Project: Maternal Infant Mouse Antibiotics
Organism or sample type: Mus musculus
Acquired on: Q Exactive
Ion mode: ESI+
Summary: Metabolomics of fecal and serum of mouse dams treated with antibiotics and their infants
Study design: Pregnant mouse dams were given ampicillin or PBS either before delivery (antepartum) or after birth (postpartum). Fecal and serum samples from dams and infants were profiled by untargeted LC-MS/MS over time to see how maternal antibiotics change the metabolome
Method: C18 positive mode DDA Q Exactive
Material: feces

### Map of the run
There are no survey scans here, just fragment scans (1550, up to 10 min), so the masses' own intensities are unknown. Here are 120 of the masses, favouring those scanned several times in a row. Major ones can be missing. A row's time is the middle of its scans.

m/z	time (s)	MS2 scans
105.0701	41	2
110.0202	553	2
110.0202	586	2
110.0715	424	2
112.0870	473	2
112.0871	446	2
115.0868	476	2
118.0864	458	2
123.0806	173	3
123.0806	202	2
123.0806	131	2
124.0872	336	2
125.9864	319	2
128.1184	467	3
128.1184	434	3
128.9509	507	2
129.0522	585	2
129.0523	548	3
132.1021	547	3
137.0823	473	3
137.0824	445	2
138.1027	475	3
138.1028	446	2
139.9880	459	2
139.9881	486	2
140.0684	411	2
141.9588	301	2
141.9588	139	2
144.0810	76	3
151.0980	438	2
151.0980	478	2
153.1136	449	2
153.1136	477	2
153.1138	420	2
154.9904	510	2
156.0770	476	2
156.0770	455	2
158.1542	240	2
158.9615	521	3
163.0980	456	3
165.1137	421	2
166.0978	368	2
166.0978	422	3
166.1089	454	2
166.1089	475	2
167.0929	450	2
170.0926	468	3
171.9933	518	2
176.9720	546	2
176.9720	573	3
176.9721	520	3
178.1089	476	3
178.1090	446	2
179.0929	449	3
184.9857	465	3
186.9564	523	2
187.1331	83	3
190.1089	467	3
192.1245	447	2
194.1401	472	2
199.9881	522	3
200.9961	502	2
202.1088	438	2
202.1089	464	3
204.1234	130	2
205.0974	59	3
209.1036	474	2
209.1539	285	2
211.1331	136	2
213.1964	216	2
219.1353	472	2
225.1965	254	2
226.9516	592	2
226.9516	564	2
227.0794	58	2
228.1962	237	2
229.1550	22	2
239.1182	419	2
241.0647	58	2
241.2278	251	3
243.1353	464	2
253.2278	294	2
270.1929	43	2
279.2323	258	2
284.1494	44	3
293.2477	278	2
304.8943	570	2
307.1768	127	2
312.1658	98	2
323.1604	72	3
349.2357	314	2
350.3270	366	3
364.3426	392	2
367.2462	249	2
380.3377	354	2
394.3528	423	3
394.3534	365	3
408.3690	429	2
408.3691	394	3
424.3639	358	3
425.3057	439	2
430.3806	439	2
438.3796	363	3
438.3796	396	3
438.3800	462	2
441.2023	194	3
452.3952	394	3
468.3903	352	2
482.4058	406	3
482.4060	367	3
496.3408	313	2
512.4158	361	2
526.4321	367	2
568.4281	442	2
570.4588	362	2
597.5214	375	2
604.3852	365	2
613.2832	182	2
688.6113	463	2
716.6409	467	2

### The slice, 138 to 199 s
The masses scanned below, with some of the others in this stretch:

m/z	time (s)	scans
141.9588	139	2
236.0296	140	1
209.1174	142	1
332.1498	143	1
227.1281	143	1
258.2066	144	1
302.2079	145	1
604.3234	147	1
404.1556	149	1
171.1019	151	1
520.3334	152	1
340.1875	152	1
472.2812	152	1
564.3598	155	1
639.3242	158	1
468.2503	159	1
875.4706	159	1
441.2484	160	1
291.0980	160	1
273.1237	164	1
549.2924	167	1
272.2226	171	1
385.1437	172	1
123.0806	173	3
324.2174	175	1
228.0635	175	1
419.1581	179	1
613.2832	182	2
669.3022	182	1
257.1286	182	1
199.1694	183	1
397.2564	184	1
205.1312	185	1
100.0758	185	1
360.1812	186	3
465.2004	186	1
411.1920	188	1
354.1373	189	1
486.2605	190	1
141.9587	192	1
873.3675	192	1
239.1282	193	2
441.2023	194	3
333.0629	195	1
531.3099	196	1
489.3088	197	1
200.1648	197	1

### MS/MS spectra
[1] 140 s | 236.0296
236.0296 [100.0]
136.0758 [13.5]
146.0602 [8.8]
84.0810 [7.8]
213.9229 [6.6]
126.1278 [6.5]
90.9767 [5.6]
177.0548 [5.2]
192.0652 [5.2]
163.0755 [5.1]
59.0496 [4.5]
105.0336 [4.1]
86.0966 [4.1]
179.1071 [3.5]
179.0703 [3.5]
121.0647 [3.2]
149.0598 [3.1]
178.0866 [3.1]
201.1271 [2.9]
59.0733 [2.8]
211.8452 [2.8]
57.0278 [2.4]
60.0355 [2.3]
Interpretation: No confident formula. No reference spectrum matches.

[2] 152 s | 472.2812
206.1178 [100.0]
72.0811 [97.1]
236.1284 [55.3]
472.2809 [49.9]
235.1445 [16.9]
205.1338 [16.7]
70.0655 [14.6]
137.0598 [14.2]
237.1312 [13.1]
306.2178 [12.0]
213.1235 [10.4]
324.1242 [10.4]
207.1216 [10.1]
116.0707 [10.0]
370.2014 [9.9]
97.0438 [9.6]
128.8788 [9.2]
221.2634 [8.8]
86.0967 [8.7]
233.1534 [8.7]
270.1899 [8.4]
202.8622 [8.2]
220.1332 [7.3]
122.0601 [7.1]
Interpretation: Tentative composition C26H38N3O5+. Confidence 0.57.
Ranked candidates for C26H37N3O5 [M+H]+:
- 11% COc1cc(CCC(=O)NCCCCNCCCNC(=O)CCc2ccc(O)cc2)ccc1O (in silico)
- 89% other
Annotated peaks:
- 70.0655 = C4H8N+
- 72.0811 = C4H10N+
- 86.0967 = C5H12N+
- 116.0707 = C5H10NO2+
- 122.0601 = C7H8NO+
- 137.0598 = C8H9O2+
- 205.1338 = C12H17N2O+
- 206.1178 = C12H16NO2+
- 213.1235 = C10H17N2O3+
- 220.1332 = C13H18NO2+
- 233.1534 = C15H21O2+
- 235.1445 = C13H19N2O2+
- 236.1284 = C13H18NO3+
- 306.2178 = C17H28N3O2+
- 370.2014 = C22H28NO4+
- 472.2809 = C26H38N3O5+ precursor

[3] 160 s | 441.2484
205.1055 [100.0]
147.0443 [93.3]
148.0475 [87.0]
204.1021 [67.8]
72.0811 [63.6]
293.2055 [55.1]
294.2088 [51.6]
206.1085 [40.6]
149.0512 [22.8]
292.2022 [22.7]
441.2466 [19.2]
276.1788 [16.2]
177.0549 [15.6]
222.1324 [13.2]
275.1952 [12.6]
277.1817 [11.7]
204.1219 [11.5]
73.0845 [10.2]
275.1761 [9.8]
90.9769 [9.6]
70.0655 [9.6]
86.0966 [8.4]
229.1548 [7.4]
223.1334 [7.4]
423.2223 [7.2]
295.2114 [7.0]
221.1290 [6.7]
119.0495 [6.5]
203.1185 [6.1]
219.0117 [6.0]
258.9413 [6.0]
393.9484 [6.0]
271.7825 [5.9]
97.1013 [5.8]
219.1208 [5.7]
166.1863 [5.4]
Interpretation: Low-mass fragments fit 97.1013 C7H13+, 86.0966 C5H12N+, 72.0811 C4H10N+, 70.0655 C4H8N+. No confident formula. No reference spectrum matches.

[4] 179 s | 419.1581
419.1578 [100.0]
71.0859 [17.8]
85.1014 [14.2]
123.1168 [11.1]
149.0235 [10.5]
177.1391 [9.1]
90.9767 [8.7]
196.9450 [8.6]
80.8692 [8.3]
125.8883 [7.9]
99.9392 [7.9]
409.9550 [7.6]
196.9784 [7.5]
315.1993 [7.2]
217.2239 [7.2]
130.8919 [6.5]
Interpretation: The ion is C22H24N2NaO5+. Another ion of the same compound would help confirm this.

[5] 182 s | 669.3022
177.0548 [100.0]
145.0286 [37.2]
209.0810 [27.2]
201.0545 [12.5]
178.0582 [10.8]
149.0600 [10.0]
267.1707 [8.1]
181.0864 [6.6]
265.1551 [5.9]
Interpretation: Tentative composition C35H45N2O11+. Confidence 0.78.
Annotated peaks:
- 145.0286 = C9H5O2+
- 149.0600 = C9H9O2+
- 177.0548 = C10H9O3+
- 181.0864 = C10H13O3+
- 201.0545 = C12H9O3+
- 209.0810 = C11H13O4+
- 265.1551 = C14H21N2O3+
- 267.1707 = C14H23N2O3+

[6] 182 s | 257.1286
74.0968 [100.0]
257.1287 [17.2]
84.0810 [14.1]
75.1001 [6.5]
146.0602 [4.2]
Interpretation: The ion is C15H17N2O2+. A better scan would help confirm this.

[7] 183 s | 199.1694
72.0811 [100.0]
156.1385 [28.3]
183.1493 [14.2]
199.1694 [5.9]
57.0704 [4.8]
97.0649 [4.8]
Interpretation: Ion C12H23O2+, likely [M+H]+ of C12H22O2; structure open. Much of the strong signal is not assigned to this ion.

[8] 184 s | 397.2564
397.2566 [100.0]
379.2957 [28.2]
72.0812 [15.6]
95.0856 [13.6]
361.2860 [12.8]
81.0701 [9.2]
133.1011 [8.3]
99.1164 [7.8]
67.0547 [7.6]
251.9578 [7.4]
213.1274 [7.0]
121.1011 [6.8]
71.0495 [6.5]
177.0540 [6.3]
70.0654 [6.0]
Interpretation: Low-mass fragments fit 133.1011 C10H13+, 121.1011 C9H13+, 95.0856 C7H11+, 81.0701 C6H9+, 72.0812 C4H10N+, 71.0495 C4H7O+, 70.0654 C4H8N+, 67.0547 C5H7+. Possible markers: 70.0654 (proline immonium). No confident formula. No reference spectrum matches.

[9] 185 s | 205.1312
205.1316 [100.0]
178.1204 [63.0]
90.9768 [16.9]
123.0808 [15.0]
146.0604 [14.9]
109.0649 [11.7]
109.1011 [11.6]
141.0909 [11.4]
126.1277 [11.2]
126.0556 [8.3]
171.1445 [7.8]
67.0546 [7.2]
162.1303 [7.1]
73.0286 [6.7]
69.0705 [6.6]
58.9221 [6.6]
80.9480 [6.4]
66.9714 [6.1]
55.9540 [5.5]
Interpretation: The ion is C10H18N2NaO+. A better scan would help confirm this. Confidence 0.93.
Annotated peaks:
- 67.0546 = C5H7+
- 69.0705 = C5H9+
- 109.0649 = C7H9O+ loss of C3H9N2Na
- 109.1011 = C8H13+ loss of C2H5N2NaO
- 123.0808 = C8H11O+ loss of C2H7N2Na
- 126.1277 = C8H16N+ loss of C2H2NNaO
- 178.1204 = C9H17NNaO+ loss of HCN
- 205.1316 = C10H18N2NaO+ precursor

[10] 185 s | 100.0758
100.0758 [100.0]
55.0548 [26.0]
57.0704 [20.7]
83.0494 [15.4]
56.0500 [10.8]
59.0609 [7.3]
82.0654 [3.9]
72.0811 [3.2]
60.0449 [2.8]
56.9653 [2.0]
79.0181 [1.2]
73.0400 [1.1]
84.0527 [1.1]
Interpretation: Ion C5H10NO+, likely [M+H]+ of C5H9NO; structure open. Confidence 0.78.
Ranked candidates for C5H9NO [M+H]+:
- 18% 2-methylbut-2-enamide, CC=C(C)C(N)=O
- 82% other
Annotated peaks:
- 55.0548 = C4H7+ loss of CH3NO
- 56.0500 = C3H6N+ loss of C2H4O
- 57.0704 = C4H9+ loss of HNCO
- 60.0449 = C2H6NO+ loss of C3H4
- 72.0811 = C4H10N+ loss of CO
- 82.0654 = C5H8N+ loss of H2O
- 83.0494 = C5H7O+ loss of NH3
- 100.0758 = C5H10NO+ precursor

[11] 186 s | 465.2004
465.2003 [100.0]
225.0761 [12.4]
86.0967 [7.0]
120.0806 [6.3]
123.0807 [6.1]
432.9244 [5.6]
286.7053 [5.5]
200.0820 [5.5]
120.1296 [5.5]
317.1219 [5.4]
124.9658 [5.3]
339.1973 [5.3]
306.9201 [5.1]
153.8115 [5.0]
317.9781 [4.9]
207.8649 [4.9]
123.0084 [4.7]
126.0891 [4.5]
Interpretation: The ion is C24H30N2NaO6+. Another ion of the same compound would help confirm this.

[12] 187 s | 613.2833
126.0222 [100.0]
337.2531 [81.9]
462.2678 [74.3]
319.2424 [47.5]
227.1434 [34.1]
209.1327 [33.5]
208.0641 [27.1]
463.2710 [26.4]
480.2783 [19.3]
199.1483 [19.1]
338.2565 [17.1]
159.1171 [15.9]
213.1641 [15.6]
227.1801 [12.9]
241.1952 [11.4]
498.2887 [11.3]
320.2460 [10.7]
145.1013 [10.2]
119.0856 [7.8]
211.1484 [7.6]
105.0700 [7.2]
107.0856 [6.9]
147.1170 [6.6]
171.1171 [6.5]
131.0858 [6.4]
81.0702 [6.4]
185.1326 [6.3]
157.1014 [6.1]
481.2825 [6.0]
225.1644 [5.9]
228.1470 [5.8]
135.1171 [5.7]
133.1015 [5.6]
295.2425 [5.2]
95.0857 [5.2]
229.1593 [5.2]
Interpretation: [M+NH4]+ of C26H45NO10S2; a weak lead is 3-Sulfocholyltaurine, CC(CCC(=O)NCCS(=O)(=O)O)C1CCC2C3C(O)CC4CC(OS(=O)(=O)O)CCC4(C)C3CC(O)C12C or something close to it. Confidence 0.52. Class: Steroids and steroid derivatives.
Ranked candidates for C26H45NO10S2 [M+NH4]+:
- 36% 3-Sulfocholyltaurine, CC(CCC(=O)NCCS(=O)(=O)O)C1CCC2C3C(O)CC4CC(OS(=O)(=O)O)CCC4(C)C3CC(O)C12C
- 10% CC(CCC(=O)NCCS(=O)(=O)O)C1CCC2C3C(OS(=O)(=O)O)CC4CC(O)CCC4(C)C3CC(O)C12C
- 54% other
Annotated peaks:
- 81.0702 = C6H9+
- 95.0857 = C7H11+
- 105.0700 = C8H9+
- 107.0856 = C8H11+
- 119.0856 = C9H11+
- 126.0222 = C2H8NO3S+
- 131.0858 = C10H11+
- 133.1015 = C10H13+
- 135.1171 = C10H15+
- 145.1013 = C11H13+
- 147.1170 = C11H15+
- 157.1014 = C12H13+
- 159.1171 = C12H15+
- 171.1171 = C13H15+
- 185.1326 = C14H17+
- 199.1483 = C15H19+
- 208.0641 = C7H14NO4S+
- 211.1484 = C16H19+
- 213.1641 = C16H21+
- 225.1644 = C17H21+
- 227.1434 = C16H19O+
- 227.1801 = C17H23+
- 229.1593 = C16H21O+
- 241.1952 = C18H25+
- 295.2425 = C22H31+

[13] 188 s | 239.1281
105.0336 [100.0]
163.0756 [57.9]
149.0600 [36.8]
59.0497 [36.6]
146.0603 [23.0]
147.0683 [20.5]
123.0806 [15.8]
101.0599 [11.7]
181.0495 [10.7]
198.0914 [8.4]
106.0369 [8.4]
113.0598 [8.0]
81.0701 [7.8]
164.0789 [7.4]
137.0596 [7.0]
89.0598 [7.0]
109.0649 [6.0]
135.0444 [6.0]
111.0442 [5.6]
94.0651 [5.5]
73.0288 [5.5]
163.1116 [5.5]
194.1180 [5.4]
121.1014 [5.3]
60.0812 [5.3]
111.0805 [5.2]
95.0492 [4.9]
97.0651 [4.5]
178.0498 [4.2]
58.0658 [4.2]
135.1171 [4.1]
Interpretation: Low-mass fragments fit 163.1116 C11H15O+, 123.0806 C8H11O+, 121.1014 C9H13+, 113.0598 C6H9O2+, 111.0805 C7H11O+, 111.0442 C6H7O2+, 109.0649 C7H9O+, 101.0599 C5H9O2+, 94.0651 C6H8N+, 89.0598 C4H9O2+, 81.0701 C6H9+, 73.0288 C3H5O2+, 60.0812 C3H10N+, 59.0497 C3H7O+. Candidate ion formulas, none certain: C13H19O4+, score 0.41. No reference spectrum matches.

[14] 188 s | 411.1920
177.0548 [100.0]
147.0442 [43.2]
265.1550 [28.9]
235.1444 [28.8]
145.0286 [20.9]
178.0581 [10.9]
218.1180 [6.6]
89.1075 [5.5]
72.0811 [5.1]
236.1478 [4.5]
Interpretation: [M+H]+ of C23H26N2O5, probably COc1cc(C=CC(=O)NCCCCNC(=O)C=Cc2ccc(O)cc2)ccc1O. Confidence 0.72. Class: Cinnamic acids and derivatives.
Ranked candidates for C23H26N2O5 [M+H]+:
- 72% COc1cc(C=CC(=O)NCCCCNC(=O)C=Cc2ccc(O)cc2)ccc1O
- 4% Coumaroyl feruloylputrescine, COc1cc(C=CC(=O)N(CCCCN)C(=O)C=Cc2ccc(O)cc2)ccc1O
- 24% other
Annotated peaks:
- 72.0811 = C4H10N+
- 89.1075 = C4H13N2+
- 145.0286 = C9H5O2+
- 147.0442 = C9H7O2+ coumaroyl acylium
- 177.0548 = C10H9O3+ feruloyl acylium
- 218.1180 = C13H16NO2+
- 235.1444 = C13H19N2O2+
- 265.1550 = C14H21N2O3+

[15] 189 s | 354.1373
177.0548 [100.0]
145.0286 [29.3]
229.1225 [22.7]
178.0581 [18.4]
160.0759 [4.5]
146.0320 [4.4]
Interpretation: Candidate ion formulas, none certain: C17H24NO5S+, score 0.51. Top candidate: [M+H]+ of C17H23NO5S. If C17H24NO5S+: fragments: 229.1225 C15H17O2+, 177.0548 C10H9O3+, 160.0759 C10H10NO+, 145.0286 C9H5O2+. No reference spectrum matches.

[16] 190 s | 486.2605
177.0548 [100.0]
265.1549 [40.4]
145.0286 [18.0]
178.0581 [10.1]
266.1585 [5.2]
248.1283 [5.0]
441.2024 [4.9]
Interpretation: Tentative composition C26H36N3O6+. Another ion of the same compound would help confirm this. Confidence 0.72.
Annotated peaks:
- 145.0286 = C9H5O2+
- 177.0548 = C10H9O3+
- 248.1283 = C14H18NO3+
- 265.1549 = C14H21N2O3+
- 441.2024 = C24H29N2O6+ loss of C2H7N

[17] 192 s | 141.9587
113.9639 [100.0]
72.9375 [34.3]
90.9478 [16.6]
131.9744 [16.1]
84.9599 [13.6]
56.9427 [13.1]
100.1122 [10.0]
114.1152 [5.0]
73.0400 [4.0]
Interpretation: Reads as inorganic or metal-containing ion. Confidence 0.80.

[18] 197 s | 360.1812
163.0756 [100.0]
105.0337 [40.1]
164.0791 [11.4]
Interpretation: [M+NH4]+ of C20H22O5; best candidate, uncertain: Di(propylene glycol) dibenzoate, CC(COCC(C)OC(=O)c1ccccc1)OC(=O)c1ccccc1. Confidence 0.63. Class: Benzene and substituted derivatives.
Ranked candidates for C20H22O5 [M+NH4]+:
- 63% Di(propylene glycol) dibenzoate, CC(COCC(C)OC(=O)c1ccccc1)OC(=O)c1ccccc1
- 14% 2-(2-benzoyloxypropoxy)propyl benzoate, CC(COC(=O)c1ccccc1)OCC(C)OC(=O)c1ccccc1
- 6% 2-(1-benzoyloxypropan-2-yloxy)propyl benzoate, CC(COC(=O)c1ccccc1)OC(C)COC(=O)c1ccccc1
- 4% 3-(3-benzoyloxypropoxy)propyl benzoate, O=C(OCCCOCCCOC(=O)c1ccccc1)c1ccccc1
- 13% other
Annotated peaks:
- 105.0337 = C7H5O+
- 163.0756 = C10H11O2+

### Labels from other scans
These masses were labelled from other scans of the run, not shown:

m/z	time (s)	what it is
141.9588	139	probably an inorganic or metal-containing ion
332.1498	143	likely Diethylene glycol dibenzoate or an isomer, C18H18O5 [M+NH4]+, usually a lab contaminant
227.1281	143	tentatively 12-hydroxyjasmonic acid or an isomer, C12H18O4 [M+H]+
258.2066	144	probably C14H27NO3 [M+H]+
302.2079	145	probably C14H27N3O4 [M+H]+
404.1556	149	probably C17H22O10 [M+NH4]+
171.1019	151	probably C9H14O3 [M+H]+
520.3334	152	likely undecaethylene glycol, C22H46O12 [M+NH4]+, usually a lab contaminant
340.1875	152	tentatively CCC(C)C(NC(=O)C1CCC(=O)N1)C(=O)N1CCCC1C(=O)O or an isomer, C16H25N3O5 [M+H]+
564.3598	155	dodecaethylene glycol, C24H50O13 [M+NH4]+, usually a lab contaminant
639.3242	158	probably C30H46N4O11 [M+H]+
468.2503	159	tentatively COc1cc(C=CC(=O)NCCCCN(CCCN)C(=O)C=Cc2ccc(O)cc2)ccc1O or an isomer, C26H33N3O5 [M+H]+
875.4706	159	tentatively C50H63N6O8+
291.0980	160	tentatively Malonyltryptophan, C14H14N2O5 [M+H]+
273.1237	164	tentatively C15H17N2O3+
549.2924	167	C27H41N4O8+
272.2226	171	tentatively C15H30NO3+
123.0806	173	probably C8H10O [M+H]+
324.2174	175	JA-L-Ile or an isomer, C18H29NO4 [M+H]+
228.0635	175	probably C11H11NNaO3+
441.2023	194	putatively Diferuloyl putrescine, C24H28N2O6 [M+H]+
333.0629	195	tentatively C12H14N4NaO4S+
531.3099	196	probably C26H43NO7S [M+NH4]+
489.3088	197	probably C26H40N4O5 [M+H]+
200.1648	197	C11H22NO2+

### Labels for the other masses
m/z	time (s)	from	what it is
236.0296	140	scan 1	no label
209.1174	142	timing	probably [M+H-H2O]+ of the molecule that gives 227.1281 (tentatively 12-hydroxyjasmonic acid or an isomer)
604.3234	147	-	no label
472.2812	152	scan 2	tentatively C26H38N3O5+
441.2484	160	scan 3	no label
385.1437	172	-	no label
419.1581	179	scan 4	probably C22H24N2NaO5+
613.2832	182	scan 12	tentatively 3-Sulfocholyltaurine or an isomer, C26H45NO10S2 [M+NH4]+
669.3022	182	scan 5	tentatively C35H45N2O11+
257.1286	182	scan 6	probably C15H17N2O2+
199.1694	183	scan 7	probably C12H22O2 [M+H]+ (the spectrum may be mixed)
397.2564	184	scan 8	no label
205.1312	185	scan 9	probably C10H18N2NaO+
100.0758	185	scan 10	probably C5H9NO [M+H]+
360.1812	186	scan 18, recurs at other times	tentatively Di(propylene glycol) dibenzoate, C20H22O5 [M+NH4]+, usually a lab contaminant (perhaps background, or a peak's tail)
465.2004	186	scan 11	probably C24H30N2NaO6+
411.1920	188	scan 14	likely COc1cc(C=CC(=O)NCCCCNC(=O)C=Cc2ccc(O)cc2)ccc1O, C23H26N2O5 [M+H]+
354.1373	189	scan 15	no label
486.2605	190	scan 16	tentatively C26H36N3O6+
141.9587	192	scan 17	probably an inorganic or metal-containing ion
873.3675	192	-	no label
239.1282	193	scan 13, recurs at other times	no label (perhaps background, or a peak's tail)

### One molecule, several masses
- At 143 s, 2 masses probably come from one molecule, tentatively 12-hydroxyjasmonic acid or an isomer (C12H18O4): 227.1281 [M+H]+ and 209.1174 [M+H-H2O]+.